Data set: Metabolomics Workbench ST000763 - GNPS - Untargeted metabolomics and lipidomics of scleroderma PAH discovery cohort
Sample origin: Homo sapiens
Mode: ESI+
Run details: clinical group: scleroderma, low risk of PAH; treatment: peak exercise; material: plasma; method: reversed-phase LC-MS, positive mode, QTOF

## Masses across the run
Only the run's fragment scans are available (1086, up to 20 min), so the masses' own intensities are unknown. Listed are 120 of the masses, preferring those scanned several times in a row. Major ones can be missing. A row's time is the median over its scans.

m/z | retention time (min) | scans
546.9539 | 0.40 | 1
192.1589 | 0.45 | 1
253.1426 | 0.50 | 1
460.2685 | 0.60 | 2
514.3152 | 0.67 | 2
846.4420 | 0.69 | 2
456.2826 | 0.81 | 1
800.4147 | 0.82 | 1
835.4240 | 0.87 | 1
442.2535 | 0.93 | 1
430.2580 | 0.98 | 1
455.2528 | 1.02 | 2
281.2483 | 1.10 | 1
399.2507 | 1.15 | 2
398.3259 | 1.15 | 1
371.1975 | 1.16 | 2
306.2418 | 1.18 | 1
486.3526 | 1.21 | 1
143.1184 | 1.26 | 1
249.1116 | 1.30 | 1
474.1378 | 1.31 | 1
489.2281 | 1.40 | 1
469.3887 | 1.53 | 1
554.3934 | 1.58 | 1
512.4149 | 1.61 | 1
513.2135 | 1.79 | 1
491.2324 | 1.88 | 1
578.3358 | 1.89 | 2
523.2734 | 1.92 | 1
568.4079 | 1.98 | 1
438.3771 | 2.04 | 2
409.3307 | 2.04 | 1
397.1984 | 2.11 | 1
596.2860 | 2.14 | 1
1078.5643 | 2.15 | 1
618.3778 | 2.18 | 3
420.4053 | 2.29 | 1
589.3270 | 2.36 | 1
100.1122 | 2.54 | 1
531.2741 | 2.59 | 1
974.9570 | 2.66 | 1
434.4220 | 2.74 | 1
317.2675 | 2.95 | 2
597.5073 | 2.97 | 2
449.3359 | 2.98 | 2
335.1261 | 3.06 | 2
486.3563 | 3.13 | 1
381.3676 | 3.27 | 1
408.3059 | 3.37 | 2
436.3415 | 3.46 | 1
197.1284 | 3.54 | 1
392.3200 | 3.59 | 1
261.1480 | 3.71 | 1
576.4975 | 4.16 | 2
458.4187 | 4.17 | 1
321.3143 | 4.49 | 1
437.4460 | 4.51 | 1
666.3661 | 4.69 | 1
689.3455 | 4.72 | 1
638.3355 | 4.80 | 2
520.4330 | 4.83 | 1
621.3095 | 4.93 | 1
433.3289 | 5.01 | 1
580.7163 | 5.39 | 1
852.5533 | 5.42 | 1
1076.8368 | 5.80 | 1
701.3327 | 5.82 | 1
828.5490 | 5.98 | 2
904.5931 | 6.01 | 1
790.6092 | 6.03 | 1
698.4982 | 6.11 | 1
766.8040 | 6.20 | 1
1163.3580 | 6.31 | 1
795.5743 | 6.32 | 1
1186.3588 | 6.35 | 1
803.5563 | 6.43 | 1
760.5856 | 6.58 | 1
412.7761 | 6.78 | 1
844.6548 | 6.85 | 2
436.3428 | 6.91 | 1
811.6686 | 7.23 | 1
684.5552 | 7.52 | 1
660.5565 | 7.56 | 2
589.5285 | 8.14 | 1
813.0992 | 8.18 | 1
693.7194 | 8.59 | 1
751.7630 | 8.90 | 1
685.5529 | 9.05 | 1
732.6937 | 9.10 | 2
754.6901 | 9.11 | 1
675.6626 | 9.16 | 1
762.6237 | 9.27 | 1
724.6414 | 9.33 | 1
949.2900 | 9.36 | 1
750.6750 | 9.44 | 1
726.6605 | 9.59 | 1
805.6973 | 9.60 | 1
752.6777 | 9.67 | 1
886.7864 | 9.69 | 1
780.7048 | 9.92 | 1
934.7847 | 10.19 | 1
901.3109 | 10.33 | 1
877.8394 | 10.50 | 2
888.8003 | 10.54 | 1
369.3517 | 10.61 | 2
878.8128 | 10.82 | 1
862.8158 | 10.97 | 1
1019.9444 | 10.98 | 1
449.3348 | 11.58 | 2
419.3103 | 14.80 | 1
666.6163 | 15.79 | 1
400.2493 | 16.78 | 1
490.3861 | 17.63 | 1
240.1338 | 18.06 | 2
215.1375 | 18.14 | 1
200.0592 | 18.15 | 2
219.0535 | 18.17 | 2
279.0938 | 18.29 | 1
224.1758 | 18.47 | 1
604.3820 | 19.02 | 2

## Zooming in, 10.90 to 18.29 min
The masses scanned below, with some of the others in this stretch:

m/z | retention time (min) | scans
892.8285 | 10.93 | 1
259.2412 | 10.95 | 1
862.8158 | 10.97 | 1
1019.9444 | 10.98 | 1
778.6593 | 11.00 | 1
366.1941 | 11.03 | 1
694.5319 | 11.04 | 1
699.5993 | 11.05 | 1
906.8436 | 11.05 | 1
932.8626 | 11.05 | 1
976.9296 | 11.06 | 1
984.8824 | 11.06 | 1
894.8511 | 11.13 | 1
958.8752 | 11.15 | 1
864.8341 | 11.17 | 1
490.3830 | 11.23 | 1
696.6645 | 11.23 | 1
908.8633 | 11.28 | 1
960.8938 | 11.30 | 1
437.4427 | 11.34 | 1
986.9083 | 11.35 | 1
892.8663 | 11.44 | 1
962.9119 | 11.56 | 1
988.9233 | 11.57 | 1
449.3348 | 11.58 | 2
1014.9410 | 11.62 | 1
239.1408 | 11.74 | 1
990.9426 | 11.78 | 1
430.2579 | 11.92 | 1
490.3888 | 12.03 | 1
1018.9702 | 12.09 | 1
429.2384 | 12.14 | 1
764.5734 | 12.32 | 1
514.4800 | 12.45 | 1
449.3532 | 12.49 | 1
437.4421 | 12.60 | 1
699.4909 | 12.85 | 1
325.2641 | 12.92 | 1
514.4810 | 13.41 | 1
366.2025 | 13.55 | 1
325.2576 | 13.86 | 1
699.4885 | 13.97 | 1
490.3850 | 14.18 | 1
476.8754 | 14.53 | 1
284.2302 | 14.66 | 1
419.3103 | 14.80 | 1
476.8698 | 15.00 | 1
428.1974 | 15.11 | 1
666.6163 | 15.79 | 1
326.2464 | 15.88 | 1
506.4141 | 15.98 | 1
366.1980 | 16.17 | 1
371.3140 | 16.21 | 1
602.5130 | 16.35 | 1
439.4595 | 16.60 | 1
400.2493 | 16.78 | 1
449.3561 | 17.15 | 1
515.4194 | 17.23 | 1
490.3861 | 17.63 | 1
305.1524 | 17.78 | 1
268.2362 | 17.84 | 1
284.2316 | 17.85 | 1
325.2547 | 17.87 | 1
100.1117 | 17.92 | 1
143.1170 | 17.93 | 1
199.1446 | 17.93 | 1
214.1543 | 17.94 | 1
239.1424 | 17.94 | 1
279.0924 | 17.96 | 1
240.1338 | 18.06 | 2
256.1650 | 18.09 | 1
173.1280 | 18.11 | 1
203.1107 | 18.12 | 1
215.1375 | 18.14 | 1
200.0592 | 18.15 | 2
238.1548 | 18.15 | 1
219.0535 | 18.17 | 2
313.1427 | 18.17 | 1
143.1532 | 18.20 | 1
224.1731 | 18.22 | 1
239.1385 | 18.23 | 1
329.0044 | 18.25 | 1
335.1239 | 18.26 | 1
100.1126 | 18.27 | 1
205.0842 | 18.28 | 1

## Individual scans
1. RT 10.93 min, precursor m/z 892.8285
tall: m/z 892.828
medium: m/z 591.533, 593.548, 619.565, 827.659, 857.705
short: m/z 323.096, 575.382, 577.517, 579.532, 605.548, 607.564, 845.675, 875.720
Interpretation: Lipid: TG 53:1 (C56H106O6, [M+NH4]+).
Fragment ions: m/z 577.517 C37H69O4+; m/z 579.532 C37H71O4+; m/z 591.533 C38H71O4+; m/z 593.548 C38H73O4+; m/z 605.548 C39H73O4+; m/z 607.564 C39H75O4+; m/z 619.565 C40H75O4+; m/z 892.828 C56H110NO6+ precursor

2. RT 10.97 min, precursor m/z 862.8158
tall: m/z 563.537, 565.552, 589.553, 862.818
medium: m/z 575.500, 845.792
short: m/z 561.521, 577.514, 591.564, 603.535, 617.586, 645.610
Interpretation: [M+NH4]+ of C55H104O5. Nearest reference: TG O-52:2; the fit is partial. (ether triacylglycerol).
Fragment ions: m/z 563.537 C37H71O3+; m/z 589.553 C39H73O3+; m/z 862.818 C55H108NO5+ precursor

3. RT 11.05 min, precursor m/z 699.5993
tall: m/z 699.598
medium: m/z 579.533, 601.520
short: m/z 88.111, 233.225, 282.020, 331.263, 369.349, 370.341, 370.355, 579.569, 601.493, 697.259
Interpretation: Reads as inorganic or metal-containing ion.

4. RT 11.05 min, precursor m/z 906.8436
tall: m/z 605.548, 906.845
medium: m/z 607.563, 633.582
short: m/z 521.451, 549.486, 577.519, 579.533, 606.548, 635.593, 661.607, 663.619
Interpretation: triacylglycerol; TG 54:1; C57H108O6; [M+NH4]+.
Fragment ions: m/z 549.486 C35H65O4+; m/z 577.519 C37H69O4+; m/z 605.548 C39H73O4+; m/z 606.548 C38H72NO4+; m/z 607.563 C39H75O4+; m/z 633.582 C41H77O4+; m/z 906.845 C57H112NO6+ precursor

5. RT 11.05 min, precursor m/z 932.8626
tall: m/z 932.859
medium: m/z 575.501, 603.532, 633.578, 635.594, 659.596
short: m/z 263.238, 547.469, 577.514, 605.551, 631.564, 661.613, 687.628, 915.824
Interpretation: [M+NH4]+ of TG 56:2, C59H110O6 (rule-based lipid annotation). Sum composition; the individual chains are not resolved.
Fragment ions: m/z 575.501 C37H67O4+; m/z 603.532 C39H71O4+; m/z 605.551 C39H73O4+; m/z 631.564 C41H75O4+; m/z 633.578 C41H77O4+; m/z 635.594 C41H79O4+; m/z 659.596 C43H79O4+; m/z 661.613 C43H81O4+; m/z 687.628 C45H83O4+; m/z 932.859 C59H114NO6+ precursor

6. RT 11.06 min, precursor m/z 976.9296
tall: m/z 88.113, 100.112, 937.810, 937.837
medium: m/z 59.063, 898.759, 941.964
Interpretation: Low-mass fragments fit 100.112 C6H14N+, 88.113 C5H14N+.

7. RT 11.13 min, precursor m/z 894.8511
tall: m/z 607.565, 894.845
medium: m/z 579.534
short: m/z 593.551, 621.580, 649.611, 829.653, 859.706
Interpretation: triacylglycerol; TG 53:0; C56H108O6; [M+NH4]+.
Fragment ions: m/z 579.534 C37H71O4+; m/z 607.565 C39H75O4+; m/z 621.580 C40H77O4+; m/z 649.611 C42H81O4+; m/z 894.845 C56H112NO6+ precursor

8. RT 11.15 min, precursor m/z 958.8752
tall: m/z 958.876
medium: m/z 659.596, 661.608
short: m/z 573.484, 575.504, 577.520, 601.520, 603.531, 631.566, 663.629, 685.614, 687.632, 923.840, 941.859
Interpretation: triacylglycerol; TG 58:3; C61H112O6; [M+NH4]+.
Fragment ions: m/z 575.504 C37H67O4+; m/z 577.520 C37H69O4+; m/z 601.520 C39H69O4+; m/z 631.566 C41H75O4+; m/z 659.596 C43H79O4+; m/z 663.629 C43H83O4+; m/z 685.614 C45H81O4+; m/z 687.632 C45H83O4+; m/z 923.840 C61H111O5+ loss of H2O + NH3; m/z 941.859 C61H113O6+ loss of NH3; m/z 958.876 C61H116NO6+ precursor

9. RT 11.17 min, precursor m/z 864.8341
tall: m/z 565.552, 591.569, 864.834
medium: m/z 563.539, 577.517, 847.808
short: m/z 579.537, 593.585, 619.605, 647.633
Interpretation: Best ion formula, uncertain: C55H110NO5+.
Fragment ions: m/z 563.539 C37H71O3+; m/z 565.552 C37H73O3+; m/z 591.569 C39H75O3+; m/z 593.585 C39H77O3+; m/z 619.605 C41H79O3+; m/z 647.633 C43H83O3+; m/z 847.808 C55H107O5+ loss of NH3; m/z 864.834 C55H110NO5+ precursor

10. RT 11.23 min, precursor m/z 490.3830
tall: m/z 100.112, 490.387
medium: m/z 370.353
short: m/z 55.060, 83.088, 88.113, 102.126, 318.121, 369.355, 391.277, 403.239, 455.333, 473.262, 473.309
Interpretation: Low-mass fragments fit 100.112 C6H14N+, 88.113 C5H14N+.

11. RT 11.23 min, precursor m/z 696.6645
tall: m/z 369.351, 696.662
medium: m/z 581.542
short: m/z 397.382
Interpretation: cholesteryl ester; CE 20:1; C47H82O2; [M+NH4]+.
Fragment ions: m/z 369.351 C27H45+; m/z 397.382 C29H49+; m/z 696.662 C47H86NO2+ precursor

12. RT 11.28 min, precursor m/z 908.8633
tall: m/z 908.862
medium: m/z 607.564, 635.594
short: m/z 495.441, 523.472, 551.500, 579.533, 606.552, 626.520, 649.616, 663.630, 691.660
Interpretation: Level 3: TG 54:0 | C57H110O6 | [M+NH4]+.
Fragment ions: m/z 495.441 C31H59O4+; m/z 523.472 C33H63O4+; m/z 579.533 C37H71O4+; m/z 607.564 C39H75O4+; m/z 635.594 C41H79O4+; m/z 649.616 C42H81O4+; m/z 663.630 C43H83O4+; m/z 691.660 C45H87O4+; m/z 908.862 C57H114NO6+ precursor

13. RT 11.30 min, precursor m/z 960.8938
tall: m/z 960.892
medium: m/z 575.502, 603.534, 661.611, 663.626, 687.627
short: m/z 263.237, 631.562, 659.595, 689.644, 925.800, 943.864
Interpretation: Lipid: TG 58:2 (C61H114O6, [M+NH4]+).
Fragment ions: m/z 575.502 C37H67O4+; m/z 603.534 C39H71O4+; m/z 659.595 C43H79O4+; m/z 661.611 C43H81O4+; m/z 663.626 C43H83O4+; m/z 687.627 C45H83O4+; m/z 689.644 C45H85O4+; m/z 943.864 C61H115O6+ loss of NH3; m/z 960.892 C61H118NO6+ precursor

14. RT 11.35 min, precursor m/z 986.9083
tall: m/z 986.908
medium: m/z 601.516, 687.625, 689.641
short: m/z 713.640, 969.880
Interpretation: Level 3: TG 60:3 | C63H116O6 | [M+NH4]+. Only the total of carbons and double bonds is known.
Fragment ions: m/z 601.516 C39H69O4+; m/z 687.625 C45H83O4+; m/z 689.641 C45H85O4+; m/z 969.880 C63H117O6+ loss of NH3; m/z 986.908 C63H120NO6+ precursor

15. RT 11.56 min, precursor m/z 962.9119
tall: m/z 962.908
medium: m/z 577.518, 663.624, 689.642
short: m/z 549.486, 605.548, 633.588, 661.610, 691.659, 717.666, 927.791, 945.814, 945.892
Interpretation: Level 3: TG 58:1 | C61H116O6 | [M+NH4]+.
Fragment ions: m/z 549.486 C35H65O4+; m/z 577.518 C37H69O4+; m/z 605.548 C39H73O4+; m/z 661.610 C43H81O4+; m/z 689.642 C45H85O4+; m/z 691.659 C45H87O4+; m/z 962.908 C61H120NO6+ precursor

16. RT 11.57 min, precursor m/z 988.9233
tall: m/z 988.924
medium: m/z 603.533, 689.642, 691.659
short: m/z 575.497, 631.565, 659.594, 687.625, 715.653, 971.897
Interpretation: Level 3: TG 60:2 | C63H118O6 | [M+NH4]+.
Fragment ions: m/z 603.533 C39H71O4+; m/z 631.565 C41H75O4+; m/z 659.594 C43H79O4+; m/z 687.625 C45H83O4+; m/z 689.642 C45H85O4+; m/z 691.659 C45H87O4+; m/z 971.897 C63H119O6+ loss of NH3; m/z 988.924 C63H122NO6+ precursor

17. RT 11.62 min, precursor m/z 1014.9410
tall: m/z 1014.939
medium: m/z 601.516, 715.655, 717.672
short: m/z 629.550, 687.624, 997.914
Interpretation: Level 3: TG 62:3 | C65H120O6 | [M+NH4]+.
Fragment ions: m/z 601.516 C39H69O4+; m/z 629.550 C41H73O4+; m/z 717.672 C47H89O4+; m/z 997.914 C65H121O6+ loss of NH3; m/z 1014.939 C65H124NO6+ precursor

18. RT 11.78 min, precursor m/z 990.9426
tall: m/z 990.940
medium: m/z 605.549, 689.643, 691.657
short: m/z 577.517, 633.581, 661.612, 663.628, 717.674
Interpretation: triacylglycerol; TG 60:1; C63H120O6; [M+NH4]+.
Fragment ions: m/z 577.517 C37H69O4+; m/z 605.549 C39H73O4+; m/z 633.581 C41H77O4+; m/z 661.612 C43H81O4+; m/z 689.643 C45H85O4+; m/z 691.657 C45H87O4+; m/z 717.674 C47H89O4+; m/z 990.940 C63H124NO6+ precursor

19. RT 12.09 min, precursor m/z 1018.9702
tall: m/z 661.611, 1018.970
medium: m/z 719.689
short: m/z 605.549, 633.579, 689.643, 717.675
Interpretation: Level 3: TG 62:1 | C65H124O6 | [M+NH4]+.
Fragment ions: m/z 605.549 C39H73O4+; m/z 633.579 C41H77O4+; m/z 661.611 C43H81O4+; m/z 689.643 C45H85O4+; m/z 717.675 C47H89O4+; m/z 719.689 C47H91O4+; m/z 1018.970 C65H128NO6+ precursor

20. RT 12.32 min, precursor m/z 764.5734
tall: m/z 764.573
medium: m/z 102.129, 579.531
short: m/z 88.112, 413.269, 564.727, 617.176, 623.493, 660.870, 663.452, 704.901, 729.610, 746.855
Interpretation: Low-mass fragments fit 102.129 C6H16N+, 88.112 C5H14N+.

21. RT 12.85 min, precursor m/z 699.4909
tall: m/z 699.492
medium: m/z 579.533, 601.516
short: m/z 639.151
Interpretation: Ion C37H73NaO8P+, likely [M+Na]+ of C37H73O8P; structure open. Class: Glycerophospholipids.
Fragment ions: m/z 579.533 C35H72NaO4+; m/z 601.516 C37H70NaO4+ loss of H3PO4; m/z 699.492 C37H73NaO8P+ precursor

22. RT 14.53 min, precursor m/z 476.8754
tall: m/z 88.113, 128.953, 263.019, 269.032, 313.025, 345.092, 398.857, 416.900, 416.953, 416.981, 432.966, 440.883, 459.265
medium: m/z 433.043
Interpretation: Low-mass fragments fit 88.113 C5H14N+.

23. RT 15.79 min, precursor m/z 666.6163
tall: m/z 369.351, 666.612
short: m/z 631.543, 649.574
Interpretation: Fragments are those of a cholesteryl ester. Mass fits CE 18:2, C45H76O2, as [M+NH4]+.
Fragment ions: m/z 369.351 C27H45+; m/z 666.612 C45H80NO2+ precursor

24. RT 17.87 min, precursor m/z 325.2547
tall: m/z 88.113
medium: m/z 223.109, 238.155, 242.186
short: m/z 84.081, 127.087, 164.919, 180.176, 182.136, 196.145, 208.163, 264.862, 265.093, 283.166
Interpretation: Low-mass fragments fit 88.113 C5H14N+, 84.081 C5H10N+.

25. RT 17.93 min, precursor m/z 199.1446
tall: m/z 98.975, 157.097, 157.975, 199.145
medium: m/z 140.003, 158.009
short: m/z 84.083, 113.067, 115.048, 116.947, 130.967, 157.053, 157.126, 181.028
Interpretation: Best ion formula, uncertain: C10H19N2O2+. A better scan would help confirm this.

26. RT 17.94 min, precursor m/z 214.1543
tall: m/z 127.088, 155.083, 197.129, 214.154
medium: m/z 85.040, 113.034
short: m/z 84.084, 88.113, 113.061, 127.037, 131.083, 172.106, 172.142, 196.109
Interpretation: Best ion formula, uncertain: C10H20N3O2+.
Fragment ions: m/z 85.040 C3H5N2O+; m/z 88.113 C5H14N+; m/z 113.034 C4H5N2O2+; m/z 155.083 C7H11N2O2+ loss of C3H9N; m/z 197.129 C10H17N2O2+ loss of NH3; m/z 214.154 C10H20N3O2+ precursor

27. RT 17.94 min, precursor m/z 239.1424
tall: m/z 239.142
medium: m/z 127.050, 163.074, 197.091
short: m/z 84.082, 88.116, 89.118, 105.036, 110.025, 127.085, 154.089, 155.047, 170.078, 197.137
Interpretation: No annotation.

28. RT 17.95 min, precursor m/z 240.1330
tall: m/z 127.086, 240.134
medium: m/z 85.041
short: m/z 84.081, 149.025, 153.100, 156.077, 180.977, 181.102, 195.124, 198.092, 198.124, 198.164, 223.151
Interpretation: Best ion formula, uncertain: C11H18N3O3+.
Fragment ions: m/z 84.081 C5H10N+; m/z 85.041 C3H5N2O+; m/z 127.086 C6H11N2O+; m/z 156.077 C6H10N3O2+ loss of C5H8O; m/z 198.124 C9H16N3O2+ loss of C2H2O; m/z 240.134 C11H18N3O3+ precursor

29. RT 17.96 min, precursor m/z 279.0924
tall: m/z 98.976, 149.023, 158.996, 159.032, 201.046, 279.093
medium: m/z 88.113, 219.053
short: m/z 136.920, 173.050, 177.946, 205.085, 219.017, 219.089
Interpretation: Ion formula C18H16OP+; adduct and structure open. Much of the strong signal is not assigned to this ion.

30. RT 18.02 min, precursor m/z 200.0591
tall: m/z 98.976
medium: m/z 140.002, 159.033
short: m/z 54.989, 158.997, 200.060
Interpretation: Likely calcium adduct ion: CaC7H14NO3+.

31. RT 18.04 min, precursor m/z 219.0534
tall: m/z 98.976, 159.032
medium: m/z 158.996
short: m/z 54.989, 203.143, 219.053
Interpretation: Reads as metal adduct ion.

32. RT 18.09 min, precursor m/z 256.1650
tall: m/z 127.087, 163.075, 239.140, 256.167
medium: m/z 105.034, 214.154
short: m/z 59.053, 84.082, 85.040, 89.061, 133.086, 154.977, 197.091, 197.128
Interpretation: Best ion formula, uncertain: C12H22N3O3+.
Fragment ions: m/z 85.040 C3H5N2O+; m/z 105.034 C7H5O+; m/z 127.087 C6H11N2O+; m/z 163.075 C10H11O2+; m/z 197.091 C9H13N2O3+ loss of C3H9N; m/z 197.128 C10H17N2O2+ loss of C2H5NO; m/z 214.154 C10H20N3O2+ loss of C2H2O; m/z 239.140 C12H19N2O3+ loss of NH3; m/z 256.167 C12H22N3O3+ precursor

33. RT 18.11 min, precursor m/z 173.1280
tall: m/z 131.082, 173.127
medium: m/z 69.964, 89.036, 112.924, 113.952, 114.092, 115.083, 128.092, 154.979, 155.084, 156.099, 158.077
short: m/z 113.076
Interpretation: Ion C8H17N2O2+, likely [M+H]+ of C8H16N2O2; structure open.

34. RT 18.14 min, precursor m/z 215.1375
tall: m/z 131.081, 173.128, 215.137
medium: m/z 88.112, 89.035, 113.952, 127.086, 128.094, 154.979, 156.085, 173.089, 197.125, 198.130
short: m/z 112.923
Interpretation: Precursor loses C2H2O to 173.128. Low-mass fragments fit 131.081 C5H11N2O2+, 88.112 C5H14N+.

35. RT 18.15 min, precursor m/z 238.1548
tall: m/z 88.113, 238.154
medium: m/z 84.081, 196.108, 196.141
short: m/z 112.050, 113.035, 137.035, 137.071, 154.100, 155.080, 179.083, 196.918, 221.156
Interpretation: Best ion formula, uncertain: C12H20N3O2+. This ion alone may not settle the call.
Fragment ions: m/z 84.081 C5H10N+; m/z 88.113 C5H14N+; m/z 112.050 C4H6N3O+; m/z 113.035 C4H5N2O2+; m/z 137.035 C6H5N2O2+; m/z 137.071 C7H9N2O+; m/z 179.083 C9H11N2O2+ loss of C3H9N; m/z 196.108 C9H14N3O2+ loss of C3H6; m/z 238.154 C12H20N3O2+ precursor

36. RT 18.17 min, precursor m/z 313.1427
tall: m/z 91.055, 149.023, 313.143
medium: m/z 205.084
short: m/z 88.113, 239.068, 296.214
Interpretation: Tentatively Benzyl butyl phthalate, CCCCOC(=O)c1ccccc1C(=O)OCc1ccccc1 or a related isomer (C19H20O4, [M+H]+). This spectrum alone may not be enough to confirm it.
Fragment ions: m/z 91.055 C7H7+; m/z 149.023 C8H5O3+; m/z 313.143 C19H21O4+ precursor

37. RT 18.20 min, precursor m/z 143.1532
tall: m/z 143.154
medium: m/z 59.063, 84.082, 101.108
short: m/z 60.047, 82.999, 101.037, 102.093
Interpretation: Best ion formula, uncertain: C8H19N2+. This spectrum alone may not be enough to confirm it.

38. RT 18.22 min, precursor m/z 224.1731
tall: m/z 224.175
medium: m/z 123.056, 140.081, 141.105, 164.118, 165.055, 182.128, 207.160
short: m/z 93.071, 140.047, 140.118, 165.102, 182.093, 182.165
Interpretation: Low-mass fragments fit 164.118 C9H14N3+.

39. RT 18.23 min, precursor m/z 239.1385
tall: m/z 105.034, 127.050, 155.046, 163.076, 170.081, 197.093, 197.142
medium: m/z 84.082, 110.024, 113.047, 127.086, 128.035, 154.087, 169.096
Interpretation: Precursor loses C3H6 to 197.093. Low-mass fragments fit 154.087 C8H12NO2+, 128.035 C5H6NO3+, 127.050 C5H7N2O2+, 110.024 C5H4NO2+. Ranked ion formulas (unconfirmed): C12H19N2O3+ 0.47.

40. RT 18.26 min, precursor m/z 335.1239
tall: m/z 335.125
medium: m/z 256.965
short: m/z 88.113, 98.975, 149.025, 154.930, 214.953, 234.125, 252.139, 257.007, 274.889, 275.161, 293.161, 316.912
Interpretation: Best ion formula, uncertain: C19H20NaO4+. This ion alone may not settle the call.

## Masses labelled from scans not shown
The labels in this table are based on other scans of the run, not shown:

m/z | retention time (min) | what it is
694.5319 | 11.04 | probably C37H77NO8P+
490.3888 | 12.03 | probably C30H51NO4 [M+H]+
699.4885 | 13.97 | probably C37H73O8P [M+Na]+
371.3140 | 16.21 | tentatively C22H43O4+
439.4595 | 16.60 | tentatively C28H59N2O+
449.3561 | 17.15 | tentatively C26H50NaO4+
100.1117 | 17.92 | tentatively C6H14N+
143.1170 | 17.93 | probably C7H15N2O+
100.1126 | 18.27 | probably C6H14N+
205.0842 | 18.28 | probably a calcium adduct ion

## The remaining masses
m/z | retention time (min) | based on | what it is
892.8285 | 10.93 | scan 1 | TG 53:1, C56H106O6 [M+NH4]+
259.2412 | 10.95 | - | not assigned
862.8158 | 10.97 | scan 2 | tentatively TG O-52:2 or an isomer, C55H104O5 [M+NH4]+
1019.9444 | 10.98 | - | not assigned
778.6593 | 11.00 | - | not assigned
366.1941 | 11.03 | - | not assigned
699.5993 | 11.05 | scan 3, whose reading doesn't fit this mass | not assigned
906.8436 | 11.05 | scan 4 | TG 54:1, C57H108O6 [M+NH4]+
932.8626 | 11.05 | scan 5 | TG 56:2, C59H110O6 [M+NH4]+
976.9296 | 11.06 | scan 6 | not assigned
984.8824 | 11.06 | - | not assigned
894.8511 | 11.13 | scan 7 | TG 53:0, C56H108O6 [M+NH4]+
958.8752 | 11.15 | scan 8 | TG 58:3, C61H112O6 [M+NH4]+
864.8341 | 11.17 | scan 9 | tentatively C55H110NO5+
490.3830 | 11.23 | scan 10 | not assigned
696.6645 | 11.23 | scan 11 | CE 20:1, C47H82O2 [M+NH4]+
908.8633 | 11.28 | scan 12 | TG 54:0, C57H110O6 [M+NH4]+
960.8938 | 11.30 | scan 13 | TG 58:2, C61H114O6 [M+NH4]+
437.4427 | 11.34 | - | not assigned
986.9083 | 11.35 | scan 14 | TG 60:3, C63H116O6 [M+NH4]+
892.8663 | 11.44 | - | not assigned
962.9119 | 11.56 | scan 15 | TG 58:1, C61H116O6 [M+NH4]+
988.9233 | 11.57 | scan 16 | TG 60:2, C63H118O6 [M+NH4]+
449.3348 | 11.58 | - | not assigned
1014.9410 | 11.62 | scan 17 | TG 62:3, C65H120O6 [M+NH4]+
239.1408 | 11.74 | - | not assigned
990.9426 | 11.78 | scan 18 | TG 60:1, C63H120O6 [M+NH4]+
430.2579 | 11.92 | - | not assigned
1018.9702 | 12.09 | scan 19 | TG 62:1, C65H124O6 [M+NH4]+
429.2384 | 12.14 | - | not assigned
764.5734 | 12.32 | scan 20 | not assigned
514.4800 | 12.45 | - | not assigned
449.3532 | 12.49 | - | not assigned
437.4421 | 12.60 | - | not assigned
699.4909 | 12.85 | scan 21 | probably C37H73O8P [M+Na]+
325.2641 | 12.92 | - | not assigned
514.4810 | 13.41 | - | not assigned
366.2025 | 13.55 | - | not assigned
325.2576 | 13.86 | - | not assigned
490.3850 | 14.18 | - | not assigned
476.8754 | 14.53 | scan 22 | not assigned
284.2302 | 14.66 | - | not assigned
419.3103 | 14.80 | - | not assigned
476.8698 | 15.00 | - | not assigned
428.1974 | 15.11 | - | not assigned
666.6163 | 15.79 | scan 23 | CE 18:2, C45H76O2 [M+NH4]+
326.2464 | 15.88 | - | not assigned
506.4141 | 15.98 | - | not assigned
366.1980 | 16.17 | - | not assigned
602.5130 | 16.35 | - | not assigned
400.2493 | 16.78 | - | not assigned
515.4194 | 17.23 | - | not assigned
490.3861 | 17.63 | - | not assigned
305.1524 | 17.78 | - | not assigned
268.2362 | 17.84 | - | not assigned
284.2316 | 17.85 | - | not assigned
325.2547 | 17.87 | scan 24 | not assigned
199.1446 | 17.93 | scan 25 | tentatively C10H19N2O2+
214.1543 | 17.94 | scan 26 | tentatively C10H20N3O2+
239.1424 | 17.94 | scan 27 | not assigned
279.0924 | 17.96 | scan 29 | probably C18H16OP+ (the spectrum may be mixed)
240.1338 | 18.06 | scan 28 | tentatively C11H18N3O3+
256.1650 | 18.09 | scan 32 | tentatively C12H22N3O3+
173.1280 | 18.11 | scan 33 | probably C8H16N2O2 [M+H]+
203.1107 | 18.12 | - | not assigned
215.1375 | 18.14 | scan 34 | not assigned
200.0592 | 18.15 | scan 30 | probably a calcium adduct ion
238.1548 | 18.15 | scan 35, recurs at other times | tentatively C12H20N3O2+ (perhaps background, or a peak's tail)
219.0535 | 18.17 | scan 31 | probably a metal adduct ion
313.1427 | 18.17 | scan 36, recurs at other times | tentatively Benzyl butyl phthalate or an isomer, C19H20O4 [M+H]+, usually a lab contaminant (perhaps background, or a peak's tail)
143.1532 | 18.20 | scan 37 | tentatively C8H19N2+
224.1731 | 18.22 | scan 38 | not assigned
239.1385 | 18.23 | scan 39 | not assigned
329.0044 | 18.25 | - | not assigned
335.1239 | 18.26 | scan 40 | tentatively C19H20NaO4+